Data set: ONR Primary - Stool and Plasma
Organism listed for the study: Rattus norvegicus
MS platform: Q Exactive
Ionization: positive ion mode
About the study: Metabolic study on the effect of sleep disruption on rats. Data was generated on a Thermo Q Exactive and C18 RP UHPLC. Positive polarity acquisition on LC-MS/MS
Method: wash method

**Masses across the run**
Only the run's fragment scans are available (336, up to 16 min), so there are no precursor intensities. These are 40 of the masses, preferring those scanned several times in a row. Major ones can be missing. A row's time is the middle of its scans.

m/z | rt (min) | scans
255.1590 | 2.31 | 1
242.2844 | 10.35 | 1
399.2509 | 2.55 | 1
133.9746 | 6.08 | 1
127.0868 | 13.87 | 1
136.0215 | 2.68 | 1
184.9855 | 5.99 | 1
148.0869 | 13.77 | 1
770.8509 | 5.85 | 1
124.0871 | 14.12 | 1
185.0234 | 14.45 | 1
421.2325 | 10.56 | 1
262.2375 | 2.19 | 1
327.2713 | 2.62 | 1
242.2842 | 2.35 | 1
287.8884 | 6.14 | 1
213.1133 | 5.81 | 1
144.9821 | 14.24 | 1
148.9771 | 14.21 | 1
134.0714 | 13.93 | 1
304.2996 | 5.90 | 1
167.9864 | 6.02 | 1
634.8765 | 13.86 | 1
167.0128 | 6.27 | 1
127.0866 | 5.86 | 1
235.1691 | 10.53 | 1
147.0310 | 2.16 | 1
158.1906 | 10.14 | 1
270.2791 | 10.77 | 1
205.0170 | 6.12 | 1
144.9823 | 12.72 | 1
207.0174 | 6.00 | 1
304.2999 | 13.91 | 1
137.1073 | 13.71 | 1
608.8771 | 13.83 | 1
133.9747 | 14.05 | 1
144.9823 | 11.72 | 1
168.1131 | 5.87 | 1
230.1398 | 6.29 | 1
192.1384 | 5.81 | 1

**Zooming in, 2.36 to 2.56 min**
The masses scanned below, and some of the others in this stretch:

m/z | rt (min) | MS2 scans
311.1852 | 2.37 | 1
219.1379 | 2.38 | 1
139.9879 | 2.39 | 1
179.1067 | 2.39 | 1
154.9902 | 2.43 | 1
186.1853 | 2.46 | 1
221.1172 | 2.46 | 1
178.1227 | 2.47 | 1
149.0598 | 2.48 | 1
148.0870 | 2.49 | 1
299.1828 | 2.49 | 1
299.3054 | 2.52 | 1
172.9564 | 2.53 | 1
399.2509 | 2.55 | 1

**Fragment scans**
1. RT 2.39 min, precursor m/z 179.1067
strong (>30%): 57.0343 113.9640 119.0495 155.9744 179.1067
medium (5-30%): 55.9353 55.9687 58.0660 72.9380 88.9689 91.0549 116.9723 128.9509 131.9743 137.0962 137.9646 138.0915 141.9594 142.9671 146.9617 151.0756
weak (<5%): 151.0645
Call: C11H15O2+; most likely C11H14O2 as [M+H]+. No structure assigned. (p = 0.84).
Assigned peaks:
  179.1067: C11H15O2+ (precursor)
  151.0756: C9H11O2+ (loss of C2H4)
  137.0962: C9H13O+ (loss of C2H2O)
  119.0495: C8H7O+ (loss of C3H8O)
  91.0549: C7H7+ (loss of C4H8O2)
  57.0343: C3H5O+

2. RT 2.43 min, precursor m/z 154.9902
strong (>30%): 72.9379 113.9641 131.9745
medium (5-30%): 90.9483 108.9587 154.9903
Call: Likely inorganic or metal-containing ion. (p = 0.80)

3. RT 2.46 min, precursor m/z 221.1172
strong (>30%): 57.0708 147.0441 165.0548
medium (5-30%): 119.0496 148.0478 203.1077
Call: [M+H]+ of C13H16O3; a weak lead is 3-(3-tert-butyl-4-hydroxyphenyl)prop-2-enoic acid, CC(C)(C)c1cc(C=CC(=O)O)ccc1O or something close to it. (p = 0.50).
Assigned peaks:
  203.1077: C13H15O2+ (loss of H2O)
  165.0548: C9H9O3+ (loss of C4H8)
  147.0441: C9H7O2+ (loss of C4H10O)
  119.0496: C8H7O+
  57.0708: C4H9+
Possible structures for C13H16O3 [M+H]+ (probability):
  3-(3-tert-butyl-4-hydroxyphenyl)prop-2-enoic acid, CC(C)(C)c1cc(C=CC(=O)O)ccc1O: 0.32
  3-(4-butoxyphenyl)prop-2-enoic acid, CCCCOc1ccc(C=CC(=O)O)cc1: 0.06
  3-(5-tert-butyl-2-hydroxyphenyl)prop-2-enoic acid, CC(C)(C)c1ccc(O)c(C=CC(=O)O)c1: 0.05
  3-[4-(2-methylpropoxy)phenyl]prop-2-enoic acid, CC(C)COc1ccc(C=CC(=O)O)cc1: 0.04
  not listed: 0.53

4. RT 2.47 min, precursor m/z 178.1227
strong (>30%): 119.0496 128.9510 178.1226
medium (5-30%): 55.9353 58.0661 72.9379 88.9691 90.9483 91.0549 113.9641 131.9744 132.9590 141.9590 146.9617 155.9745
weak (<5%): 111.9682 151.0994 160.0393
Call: The ion is C11H16NO+.

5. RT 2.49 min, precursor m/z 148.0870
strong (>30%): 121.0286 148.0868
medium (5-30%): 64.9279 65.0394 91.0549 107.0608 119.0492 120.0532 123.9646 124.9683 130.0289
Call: Ion formula probably C8H10N3+. A better scan would help confirm this.

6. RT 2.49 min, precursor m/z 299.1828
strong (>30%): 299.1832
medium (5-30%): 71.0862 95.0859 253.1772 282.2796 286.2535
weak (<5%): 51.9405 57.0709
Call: Losses from the precursor: CH2O2 to 253.1772. No confident formula. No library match.

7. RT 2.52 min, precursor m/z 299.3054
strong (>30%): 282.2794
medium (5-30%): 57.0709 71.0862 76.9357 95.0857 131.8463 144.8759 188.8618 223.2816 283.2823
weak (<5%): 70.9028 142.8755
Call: Likely N-(4-aminobutyl)tetradecanamide, CCCCCCCCCCCCCC(=O)NCCCCN or a close isomer (C18H38N2O, [M+H]+). A better scan would help confirm this. (p = 0.77).
Assigned peaks:
  282.2794: C18H36NO+ (loss of NH3)
  95.0857: C7H11+
  71.0862: C5H11+
  57.0709: C4H9+
Possible structures for C18H38N2O [M+H]+ (probability):
  N-(4-aminobutyl)tetradecanamide, CCCCCCCCCCCCCC(=O)NCCCCN: 0.26
  N-(2-aminoethyl)hexadecanamide, CCCCCCCCCCCCCCCC(=O)NCCN: 0.15
  not listed: 0.59

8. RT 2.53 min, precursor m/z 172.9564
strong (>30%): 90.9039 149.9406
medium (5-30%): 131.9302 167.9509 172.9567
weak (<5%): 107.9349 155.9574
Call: Likely inorganic or metal-containing ion. (p = 0.80)

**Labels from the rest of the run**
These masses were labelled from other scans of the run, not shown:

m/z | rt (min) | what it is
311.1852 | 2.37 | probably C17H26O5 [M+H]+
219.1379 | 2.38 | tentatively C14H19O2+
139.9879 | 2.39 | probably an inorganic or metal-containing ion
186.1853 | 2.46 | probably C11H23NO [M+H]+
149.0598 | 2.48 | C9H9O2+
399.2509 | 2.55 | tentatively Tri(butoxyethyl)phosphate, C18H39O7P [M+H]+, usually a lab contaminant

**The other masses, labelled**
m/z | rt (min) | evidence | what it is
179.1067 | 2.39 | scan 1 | probably C11H14O2 [M+H]+
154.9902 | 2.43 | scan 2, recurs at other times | probably an inorganic or metal-containing ion (perhaps background, or a peak's tail)
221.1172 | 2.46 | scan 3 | tentatively 3-(3-tert-butyl-4-hydroxyphenyl)prop-2-enoic acid or an isomer, C13H16O3 [M+H]+, usually a lab contaminant
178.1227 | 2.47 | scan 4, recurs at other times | probably C11H16NO+ (perhaps background, or a peak's tail)
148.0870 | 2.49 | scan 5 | tentatively C8H10N3+
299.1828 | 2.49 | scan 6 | unlabelled
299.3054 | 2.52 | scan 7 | likely N-(4-aminobutyl)tetradecanamide or an isomer, C18H38N2O [M+H]+
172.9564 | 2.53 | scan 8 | probably an inorganic or metal-containing ion